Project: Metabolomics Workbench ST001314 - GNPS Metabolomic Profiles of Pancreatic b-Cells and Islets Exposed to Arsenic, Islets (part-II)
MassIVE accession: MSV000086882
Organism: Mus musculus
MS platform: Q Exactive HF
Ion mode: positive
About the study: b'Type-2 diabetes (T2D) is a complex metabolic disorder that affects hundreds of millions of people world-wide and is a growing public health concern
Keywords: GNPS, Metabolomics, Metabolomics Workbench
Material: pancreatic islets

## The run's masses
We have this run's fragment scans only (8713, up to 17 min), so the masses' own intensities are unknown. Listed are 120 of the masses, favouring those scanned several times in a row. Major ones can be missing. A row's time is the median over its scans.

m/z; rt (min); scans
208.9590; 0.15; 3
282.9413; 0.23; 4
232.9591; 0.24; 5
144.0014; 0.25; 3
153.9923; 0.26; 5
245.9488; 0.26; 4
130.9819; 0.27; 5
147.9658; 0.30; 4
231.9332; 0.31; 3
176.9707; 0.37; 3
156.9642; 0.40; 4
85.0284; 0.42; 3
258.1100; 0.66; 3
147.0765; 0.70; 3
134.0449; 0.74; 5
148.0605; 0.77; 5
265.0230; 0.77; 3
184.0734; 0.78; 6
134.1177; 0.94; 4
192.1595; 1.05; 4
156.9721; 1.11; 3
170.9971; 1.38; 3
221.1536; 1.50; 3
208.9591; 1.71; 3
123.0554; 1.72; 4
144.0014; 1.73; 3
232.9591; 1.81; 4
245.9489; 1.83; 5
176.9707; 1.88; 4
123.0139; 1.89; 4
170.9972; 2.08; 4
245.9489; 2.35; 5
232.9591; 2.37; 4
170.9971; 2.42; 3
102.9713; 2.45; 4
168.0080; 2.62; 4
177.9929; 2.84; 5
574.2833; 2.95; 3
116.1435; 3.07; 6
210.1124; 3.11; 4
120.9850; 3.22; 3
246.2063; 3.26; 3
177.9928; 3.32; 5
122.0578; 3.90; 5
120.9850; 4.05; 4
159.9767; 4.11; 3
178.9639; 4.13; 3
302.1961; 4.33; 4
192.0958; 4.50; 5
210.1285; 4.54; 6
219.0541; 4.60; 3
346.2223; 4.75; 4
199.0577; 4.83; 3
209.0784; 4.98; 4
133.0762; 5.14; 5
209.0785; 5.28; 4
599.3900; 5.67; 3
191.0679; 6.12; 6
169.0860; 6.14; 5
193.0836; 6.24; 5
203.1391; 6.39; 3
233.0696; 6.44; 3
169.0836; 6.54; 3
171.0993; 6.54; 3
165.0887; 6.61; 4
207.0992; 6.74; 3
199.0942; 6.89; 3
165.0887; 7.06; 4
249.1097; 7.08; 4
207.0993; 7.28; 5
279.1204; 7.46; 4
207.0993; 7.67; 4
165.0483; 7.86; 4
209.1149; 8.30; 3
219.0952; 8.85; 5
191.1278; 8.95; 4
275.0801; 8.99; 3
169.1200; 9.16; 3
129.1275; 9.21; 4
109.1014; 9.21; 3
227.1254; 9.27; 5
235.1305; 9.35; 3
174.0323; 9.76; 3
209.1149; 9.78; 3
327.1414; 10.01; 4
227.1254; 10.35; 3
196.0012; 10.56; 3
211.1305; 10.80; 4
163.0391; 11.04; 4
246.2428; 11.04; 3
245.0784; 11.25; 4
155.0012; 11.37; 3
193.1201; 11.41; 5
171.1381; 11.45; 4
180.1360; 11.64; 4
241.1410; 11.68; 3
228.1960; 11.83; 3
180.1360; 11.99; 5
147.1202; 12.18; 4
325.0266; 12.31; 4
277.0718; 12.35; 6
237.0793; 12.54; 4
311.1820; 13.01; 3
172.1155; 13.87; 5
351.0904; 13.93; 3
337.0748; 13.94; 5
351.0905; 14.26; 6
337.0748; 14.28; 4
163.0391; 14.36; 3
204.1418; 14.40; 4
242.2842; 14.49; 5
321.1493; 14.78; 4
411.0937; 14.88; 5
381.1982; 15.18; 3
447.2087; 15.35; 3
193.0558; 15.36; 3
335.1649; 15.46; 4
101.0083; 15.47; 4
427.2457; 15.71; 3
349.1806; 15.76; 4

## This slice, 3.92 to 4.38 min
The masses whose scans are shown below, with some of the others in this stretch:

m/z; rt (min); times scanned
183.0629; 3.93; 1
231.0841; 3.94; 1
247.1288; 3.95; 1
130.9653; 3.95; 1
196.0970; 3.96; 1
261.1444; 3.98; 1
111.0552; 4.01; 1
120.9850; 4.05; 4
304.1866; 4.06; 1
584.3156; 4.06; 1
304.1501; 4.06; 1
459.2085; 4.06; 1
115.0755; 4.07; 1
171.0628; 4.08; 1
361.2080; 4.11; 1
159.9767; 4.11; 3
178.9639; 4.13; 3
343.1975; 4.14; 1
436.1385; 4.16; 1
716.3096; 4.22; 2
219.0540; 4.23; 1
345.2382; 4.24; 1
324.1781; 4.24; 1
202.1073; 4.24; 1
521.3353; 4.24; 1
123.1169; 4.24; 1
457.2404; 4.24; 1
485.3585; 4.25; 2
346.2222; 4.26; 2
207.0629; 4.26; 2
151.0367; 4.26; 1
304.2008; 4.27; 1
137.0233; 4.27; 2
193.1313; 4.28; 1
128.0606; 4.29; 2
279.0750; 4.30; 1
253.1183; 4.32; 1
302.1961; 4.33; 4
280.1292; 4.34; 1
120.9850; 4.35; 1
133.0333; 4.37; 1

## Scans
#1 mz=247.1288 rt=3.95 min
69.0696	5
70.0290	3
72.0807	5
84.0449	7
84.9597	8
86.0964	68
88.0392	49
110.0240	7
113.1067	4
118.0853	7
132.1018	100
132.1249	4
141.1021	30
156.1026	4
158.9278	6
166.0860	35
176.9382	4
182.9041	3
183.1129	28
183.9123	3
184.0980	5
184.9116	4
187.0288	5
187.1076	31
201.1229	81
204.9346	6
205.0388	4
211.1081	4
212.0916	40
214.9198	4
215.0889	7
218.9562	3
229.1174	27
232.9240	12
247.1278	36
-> [M+H]+ of C10H18N2O5. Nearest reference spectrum aspartylleucine, CC(C)CC(NC(=O)C(N)CC(=O)O)C(=O)O; the fit is partial, so an isomer is as likely. (Organic acids and derivatives > Carboxylic acids and derivatives).
Peak assignments:
69.0696 C5H9+ (loss of C5H10N2O5)
70.0290 C3H4NO+ (loss of C7H15NO4)
72.0807 C4H10N+ (loss of C6H9NO5)
84.0449 C4H6NO+ (loss of C6H13NO4)
86.0964 C5H12N+ (loss of C5H7NO5)
88.0392 C3H6NO2+ (loss of C7H13NO3)
110.0240 C5H4NO2+
113.1067 C6H13N2+ (loss of C4H6O5)
132.1018 C6H14NO2+ (loss of C4H5NO3)
141.1021 C7H13N2O+ (loss of C3H6O4)
156.1026 C8H14NO2+ (loss of C2H5NO3)
166.0860 C9H12NO2+
183.1129 C9H15N2O2+ (loss of CH2O2 + H2O)
187.1076 C8H15N2O3+ (loss of C2H4O2)
201.1229 C9H17N2O3+ (loss of CH2O2)
212.0916 C10H14NO4+ (loss of H2O + NH3)
229.1174 C10H17N2O4+ (loss of H2O)
247.1278 precursor

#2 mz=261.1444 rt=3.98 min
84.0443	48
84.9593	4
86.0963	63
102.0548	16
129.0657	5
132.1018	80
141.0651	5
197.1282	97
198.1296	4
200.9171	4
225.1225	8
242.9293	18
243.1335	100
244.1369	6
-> C11H21N2O5+; most likely C11H20N2O5 as [M+H]+. No structure assigned. (p = 0.96). Likely class: Carboxylic acids and derivatives.
Peak assignments:
84.0443 C4H6NO+ (loss of C7H15NO4)
86.0963 C5H12N+ (loss of C6H9NO5)
102.0548 C4H8NO2+ (loss of C7H13NO3)
129.0657 C5H9N2O2+ (loss of C6H12O3)
132.1018 C6H14NO2+ (loss of C5H7NO3)
141.0651 C6H9N2O2+ (loss of C5H12O3)
197.1282 C10H17N2O2+ (loss of CH2O2 + H2O)
225.1225 C11H17N2O3+ (loss of 2 H2O)
243.1335 C11H19N2O4+ (loss of H2O)
Possible structures for C11H20N2O5 [M+H]+ (probability):
glutamylisoleucine, CCC(C)C(NC(=O)C(N)CCC(=O)O)C(=O)O: 0.43
Glu-Leu, CC(C)CC(NC(=O)C(N)CCC(=O)O)C(=O)O: 0.03
gamma-Glu-Ile, CCC(C)C(NC(=O)CCC(N)C(=O)O)C(=O)O: 0.03
not listed: 0.51

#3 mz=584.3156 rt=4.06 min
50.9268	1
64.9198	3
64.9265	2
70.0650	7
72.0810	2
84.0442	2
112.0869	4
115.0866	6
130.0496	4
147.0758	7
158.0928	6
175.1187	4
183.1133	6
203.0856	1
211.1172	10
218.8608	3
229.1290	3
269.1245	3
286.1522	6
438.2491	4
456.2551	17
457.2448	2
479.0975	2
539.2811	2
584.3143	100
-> C24H42N9O8+; most likely C24H41N9O8 as [M+H]+. No structure assigned. (p = 0.97). Likely class: Polypeptides.
Peak assignments:
70.0650 C4H8N+
72.0810 C4H10N+
84.0442 C4H6NO+
112.0869 C5H10N3+
115.0866 C5H11N2O+
130.0496 C5H8NO3+
147.0758 C5H11N2O3+
158.0928 C6H12N3O2+
175.1187 C6H15N4O2+
183.1133 C9H15N2O2+
203.0856 C16H11+
211.1172 C8H19O6+
229.1290 C9H17N4O3+
269.1245 C11H17N4O4+
286.1522 C12H16N9+
456.2551 C19H34N7O6+ (loss of C5H8N2O2)
584.3143 precursor
Possible structures for C24H41N9O8 [M+H]+ (probability):
CC(NC(=O)C(NC(=O)C1CCC(=O)N1)C(C)C)C(=O)NC(CCCNC(=N)N)C(=O)NC(CCC(N)=O)C(=O)O (in silico): 0.15
not listed: 0.85

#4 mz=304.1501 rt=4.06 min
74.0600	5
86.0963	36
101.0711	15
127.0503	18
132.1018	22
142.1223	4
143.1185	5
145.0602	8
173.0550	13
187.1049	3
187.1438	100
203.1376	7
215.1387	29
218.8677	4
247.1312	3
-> C12H22N3O6+; most likely C12H21N3O6 as [M+H]+. No structure assigned. (p = 1.00).
Peak assignments:
74.0600 C3H8NO+
86.0963 C5H12N+
101.0711 C4H9N2O+
127.0503 C5H7N2O2+ (loss of C7H15NO4)
132.1018 C6H14NO2+ (loss of C6H8N2O4)
143.1185 C7H15N2O+ (loss of C5H7NO5)
145.0602 C5H9N2O3+ (loss of C7H13NO3)
173.0550 C6H9N2O4+ (loss of C6H13NO2)
187.1438 C9H19N2O2+ (loss of C3H3NO4)
215.1387 C10H19N2O3+ (loss of C2H3NO3)
Possible structures for C12H21N3O6 [M+H]+ (probability):
Gly-Asp-Leu, CC(C)CC(NC(=O)C(CC(=O)O)NC(=O)CN)C(=O)O: 0.07
Gly-Asp-Ile, CCC(C)C(NC(=O)C(CC(=O)O)NC(=O)CN)C(=O)O: 0.05
not listed: 0.88

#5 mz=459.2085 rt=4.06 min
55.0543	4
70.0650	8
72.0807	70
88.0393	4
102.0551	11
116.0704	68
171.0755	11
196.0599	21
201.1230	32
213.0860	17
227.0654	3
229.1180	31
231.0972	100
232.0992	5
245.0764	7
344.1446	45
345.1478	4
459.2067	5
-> C19H31N4O9+; most likely C19H30N4O9 as [M+H]+. No structure assigned. (p = 1.00).
Peak assignments:
70.0650 C4H8N+
72.0807 C4H10N+
102.0551 C4H8NO2+
116.0704 C5H10NO2+
171.0755 C7H11N2O3+
196.0599 C9H10NO4+
201.1230 C9H17N2O3+
213.0860 C9H13N2O4+
229.1180 C10H17N2O4+
231.0972 C9H15N2O5+
245.0764 C9H13N2O6+
344.1446 C14H22N3O7+ (loss of C5H9NO2)
459.2067 precursor
Possible structures for C19H30N4O9 [M+H]+ (probability):
CC(C)C(N)C(=O)NC(CCC(=O)O)C(=O)NC(CC(=O)O)C(=O)N1CCCC1C(=O)O (in silico): 0.22
not listed: 0.78

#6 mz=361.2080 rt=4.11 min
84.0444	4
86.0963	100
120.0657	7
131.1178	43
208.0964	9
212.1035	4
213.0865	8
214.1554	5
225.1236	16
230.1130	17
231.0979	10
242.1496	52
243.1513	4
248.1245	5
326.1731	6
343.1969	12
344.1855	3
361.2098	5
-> C15H29N4O6+; most likely C15H28N4O6 as [M+H]+. No structure assigned. (p = 0.99).
Peak assignments:
86.0963 C5H12N+
120.0657 C4H10NO3+
131.1178 C6H15N2O+
213.0865 C9H13N2O4+ (loss of C6H16N2O2)
214.1554 C10H20N3O2+ (loss of C5H9NO4)
225.1236 C11H17N2O3+ (loss of C4H12N2O3)
230.1130 C9H16N3O4+ (loss of C6H13NO2)
231.0979 C9H15N2O5+ (loss of C6H14N2O)
242.1496 C11H20N3O3+ (loss of C4H9NO3)
248.1245 C9H18N3O5+ (loss of C6H11NO)
343.1969 C15H27N4O5+ (loss of H2O)
361.2098 precursor
Possible structures for C15H28N4O6 [M+H]+ (probability):
Ile-Gln-Thr, CCC(C)C(N)C(=O)NC(CCC(N)=O)C(=O)NC(C(=O)O)C(C)O: 0.24
Leu-Gln-Thr, CC(C)CC(N)C(=O)NC(CCC(N)=O)C(=O)NC(C(=O)O)C(C)O: 0.07
not listed: 0.69

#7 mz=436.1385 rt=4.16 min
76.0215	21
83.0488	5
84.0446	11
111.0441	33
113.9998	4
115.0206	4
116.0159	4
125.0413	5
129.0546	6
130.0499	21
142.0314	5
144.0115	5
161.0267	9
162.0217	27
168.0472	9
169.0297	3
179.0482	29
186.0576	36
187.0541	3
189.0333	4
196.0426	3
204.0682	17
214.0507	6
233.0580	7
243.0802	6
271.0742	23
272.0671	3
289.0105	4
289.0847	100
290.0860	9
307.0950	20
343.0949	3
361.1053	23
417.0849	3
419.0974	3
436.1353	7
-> C16H26N3O9S+; most likely C16H25N3O9S as [M+H]+. No structure assigned. (p = 0.97). Likely class: Carboxylic acids and derivatives.
Peak assignments:
76.0215 C2H6NS+
83.0488 C5H7O+
84.0446 C4H6NO+
111.0441 C6H7O2+
115.0206 C5H7OS+
116.0159 C4H6NOS+
125.0413 C7H9S+
129.0546 C6H9O3+
130.0499 C5H8NO3+
142.0314 C6H8NOS+
144.0115 C5H6NO2S+
161.0267 C6H9O3S+
162.0217 C5H8NO3S+
168.0472 C8H10NOS+
186.0576 C8H12NO2S+
204.0682 C8H14NO3S+
243.0802 C10H15N2O3S+ (loss of C6H11NO6)
271.0742 C11H15N2O4S+ (loss of C5H11NO5)
289.0847 C11H17N2O5S+ (loss of C5H9NO4)
307.0950 C11H19N2O6S+ (loss of C5H7NO3)
361.1053 C14H21N2O7S+ (loss of C2H5NO2)
436.1353 precursor

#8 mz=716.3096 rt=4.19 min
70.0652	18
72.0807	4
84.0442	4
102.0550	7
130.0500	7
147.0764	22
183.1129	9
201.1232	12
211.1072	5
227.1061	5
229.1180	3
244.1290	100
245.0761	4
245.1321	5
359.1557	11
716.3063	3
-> Composition C29H46N7O14+; not identified further. (p = 0.99). Likely class: Polypeptides.
Peak assignments:
70.0652 C4H8N+
102.0550 C4H8NO2+
130.0500 C5H8NO3+
147.0764 C5H11N2O3+
183.1129 C9H15N2O2+
201.1232 C9H17N2O3+
211.1072 C10H15N2O3+
227.1061 C15H15O2+
244.1290 C10H18N3O4+
716.3063 precursor

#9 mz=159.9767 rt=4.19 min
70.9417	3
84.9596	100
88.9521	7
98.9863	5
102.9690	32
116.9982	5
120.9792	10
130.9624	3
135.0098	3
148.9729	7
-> Likely inorganic or metal-containing ion. (p = 0.80)

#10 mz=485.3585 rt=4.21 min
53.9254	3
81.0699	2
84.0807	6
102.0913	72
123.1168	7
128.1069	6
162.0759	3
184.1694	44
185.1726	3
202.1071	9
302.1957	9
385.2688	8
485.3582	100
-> C26H49N2O6+; most likely C26H48N2O6 as [M+H]+. No structure assigned. (p = 0.97). Likely class: Piperidines.
Peak assignments:
84.0807 C5H10N+
102.0913 C5H12NO+
123.1168 C9H15+
128.1069 C7H14NO+
184.1694 C11H22NO+
202.1071 C9H16NO4+
302.1957 C15H28NO5+ (loss of C11H21NO)
385.2688 C20H37N2O5+ (loss of C6H12O)
485.3582 precursor
Possible structures for C26H48N2O6 [M+H]+ (probability):
CC1(C)CC(OC(=O)CCC(=O)OC2CC(C)(C)N(CCO)C(C)(C)C2)CC(C)(C)N1CCO: 0.49
CCON1C(C)(C)CC(OC(=O)CCC(=O)OC2CC(C)(C)N(OCC)C(C)(C)C2)CC1(C)C: 0.05
not listed: 0.46

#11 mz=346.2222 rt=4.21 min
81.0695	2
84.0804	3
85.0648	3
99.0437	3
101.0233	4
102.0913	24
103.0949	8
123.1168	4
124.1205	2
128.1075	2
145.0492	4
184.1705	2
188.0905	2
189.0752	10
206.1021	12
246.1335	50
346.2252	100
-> Formula candidates: C17H32NO6+ 0.77. Under C17H32NO6+: assigned product ions: 246.1335 C11H20NO5+, 206.1021 C8H16NO5+, 189.0752 C8H13O5+, 184.1705 C11H22NO+, 145.0492 C6H9O4+, 123.1168 C9H15+, 102.0913 C5H12NO+, 101.0233 C4H5O3+, 99.0437 C5H7O2+, 85.0648 C5H9O+, 84.0804 C5H10N+. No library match.

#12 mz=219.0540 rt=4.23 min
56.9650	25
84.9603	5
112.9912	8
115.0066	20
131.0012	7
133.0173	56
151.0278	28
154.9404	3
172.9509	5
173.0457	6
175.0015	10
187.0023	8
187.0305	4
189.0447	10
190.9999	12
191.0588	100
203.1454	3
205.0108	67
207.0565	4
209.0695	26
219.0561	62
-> Reads as calcium adduct ion (CaC7H15O5+). This scan alone may not settle the call. (p = 0.95)

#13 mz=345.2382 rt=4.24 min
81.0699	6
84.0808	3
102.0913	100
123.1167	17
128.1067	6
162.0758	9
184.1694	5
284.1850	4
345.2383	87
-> C17H33N2O5+; most likely C17H32N2O5 as [M+H]+. No structure assigned. (p = 0.78).
Peak assignments:
81.0699 C6H9+
102.0913 C5H12NO+
123.1167 C9H15+
128.1067 C7H14NO+
162.0758 C6H12NO4+ (loss of C11H21NO)
184.1694 C11H22NO+ (loss of C6H11NO4)
345.2383 precursor
Possible structures for C17H32N2O5 [M+H]+ (probability):
CC1(C)CC(OC(=O)CCC(=O)OCCN)CC(C)(C)N1CCO (in silico): 0.15
not listed: 0.85

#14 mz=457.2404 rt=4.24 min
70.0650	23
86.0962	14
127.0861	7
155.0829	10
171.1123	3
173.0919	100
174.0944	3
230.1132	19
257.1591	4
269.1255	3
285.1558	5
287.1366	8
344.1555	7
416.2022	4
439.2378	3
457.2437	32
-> Formula: undetermined. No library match.

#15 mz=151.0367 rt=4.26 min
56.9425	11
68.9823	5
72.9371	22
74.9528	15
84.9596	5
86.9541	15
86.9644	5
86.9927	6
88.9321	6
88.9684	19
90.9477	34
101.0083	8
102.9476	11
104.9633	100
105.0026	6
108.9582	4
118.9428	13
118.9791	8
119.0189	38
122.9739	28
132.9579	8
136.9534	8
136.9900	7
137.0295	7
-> Likely inorganic or metal-containing ion. (p = 0.80)

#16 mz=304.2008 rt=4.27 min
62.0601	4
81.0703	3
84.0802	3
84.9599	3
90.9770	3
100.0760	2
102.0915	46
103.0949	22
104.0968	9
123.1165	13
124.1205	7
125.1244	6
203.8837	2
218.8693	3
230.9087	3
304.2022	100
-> Best ion formula, uncertain: C17H26N3O2+. (p = 0.62).
Peak assignments:
62.0601 C2H8NO+
81.0703 C6H9+
84.0802 C5H10N+
100.0760 C5H10NO+
102.0915 C5H12NO+
123.1165 C9H15+ (loss of C8H11N3O2)
304.2022 precursor

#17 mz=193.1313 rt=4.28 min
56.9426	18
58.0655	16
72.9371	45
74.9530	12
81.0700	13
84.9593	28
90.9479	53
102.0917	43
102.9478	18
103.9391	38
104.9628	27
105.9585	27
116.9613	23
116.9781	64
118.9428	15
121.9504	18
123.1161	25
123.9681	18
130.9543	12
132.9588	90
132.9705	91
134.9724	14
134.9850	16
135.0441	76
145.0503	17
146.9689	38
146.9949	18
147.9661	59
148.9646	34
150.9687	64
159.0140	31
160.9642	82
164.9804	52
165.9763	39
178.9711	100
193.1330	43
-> Likely inorganic or metal-containing ion. (p = 0.80)

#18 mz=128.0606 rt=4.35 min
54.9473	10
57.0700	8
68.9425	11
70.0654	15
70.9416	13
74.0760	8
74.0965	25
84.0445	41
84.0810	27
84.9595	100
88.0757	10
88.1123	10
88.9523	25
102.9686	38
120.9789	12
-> Formula: undetermined. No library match.

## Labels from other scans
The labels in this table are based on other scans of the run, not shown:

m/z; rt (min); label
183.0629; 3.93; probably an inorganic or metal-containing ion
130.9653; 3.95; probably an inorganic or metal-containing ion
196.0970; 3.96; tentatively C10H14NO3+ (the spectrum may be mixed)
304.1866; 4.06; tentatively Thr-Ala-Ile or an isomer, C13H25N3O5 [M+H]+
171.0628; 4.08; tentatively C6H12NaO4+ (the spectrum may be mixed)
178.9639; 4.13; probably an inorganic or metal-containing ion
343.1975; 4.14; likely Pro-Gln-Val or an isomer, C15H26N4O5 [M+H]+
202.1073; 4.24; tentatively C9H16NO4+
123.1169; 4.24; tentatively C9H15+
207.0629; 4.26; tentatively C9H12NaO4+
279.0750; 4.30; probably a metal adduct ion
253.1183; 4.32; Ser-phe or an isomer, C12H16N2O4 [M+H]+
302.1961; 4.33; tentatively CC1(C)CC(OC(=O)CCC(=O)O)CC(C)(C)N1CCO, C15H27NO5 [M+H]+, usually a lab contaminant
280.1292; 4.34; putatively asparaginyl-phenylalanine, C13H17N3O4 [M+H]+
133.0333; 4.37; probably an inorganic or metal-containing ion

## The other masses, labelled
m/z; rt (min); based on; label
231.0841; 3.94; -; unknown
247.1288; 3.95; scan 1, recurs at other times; tentatively aspartylleucine or an isomer, C10H18N2O5 [M+H]+ (perhaps background, or a peak's tail)
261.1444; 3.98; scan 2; probably C11H20N2O5 [M+H]+
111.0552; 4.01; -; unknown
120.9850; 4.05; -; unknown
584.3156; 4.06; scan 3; probably C24H41N9O8 [M+H]+
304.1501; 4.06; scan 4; probably C12H21N3O6 [M+H]+
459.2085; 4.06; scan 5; probably C19H30N4O9 [M+H]+
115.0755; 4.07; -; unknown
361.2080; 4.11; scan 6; probably C15H28N4O6 [M+H]+
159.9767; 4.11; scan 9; probably an inorganic or metal-containing ion
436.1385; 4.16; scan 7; probably C16H25N3O9S [M+H]+
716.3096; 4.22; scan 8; C29H46N7O14+
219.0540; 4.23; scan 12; probably a calcium adduct ion
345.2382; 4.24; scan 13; probably C17H32N2O5 [M+H]+
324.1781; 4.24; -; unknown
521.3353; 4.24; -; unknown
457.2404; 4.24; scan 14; unknown
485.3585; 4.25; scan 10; probably C26H48N2O6 [M+H]+
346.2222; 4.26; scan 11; unknown
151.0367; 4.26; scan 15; probably an inorganic or metal-containing ion
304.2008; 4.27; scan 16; tentatively C17H26N3O2+
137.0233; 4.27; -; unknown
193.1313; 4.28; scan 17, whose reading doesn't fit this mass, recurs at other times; unknown (perhaps background, or a peak's tail)
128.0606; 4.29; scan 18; unknown
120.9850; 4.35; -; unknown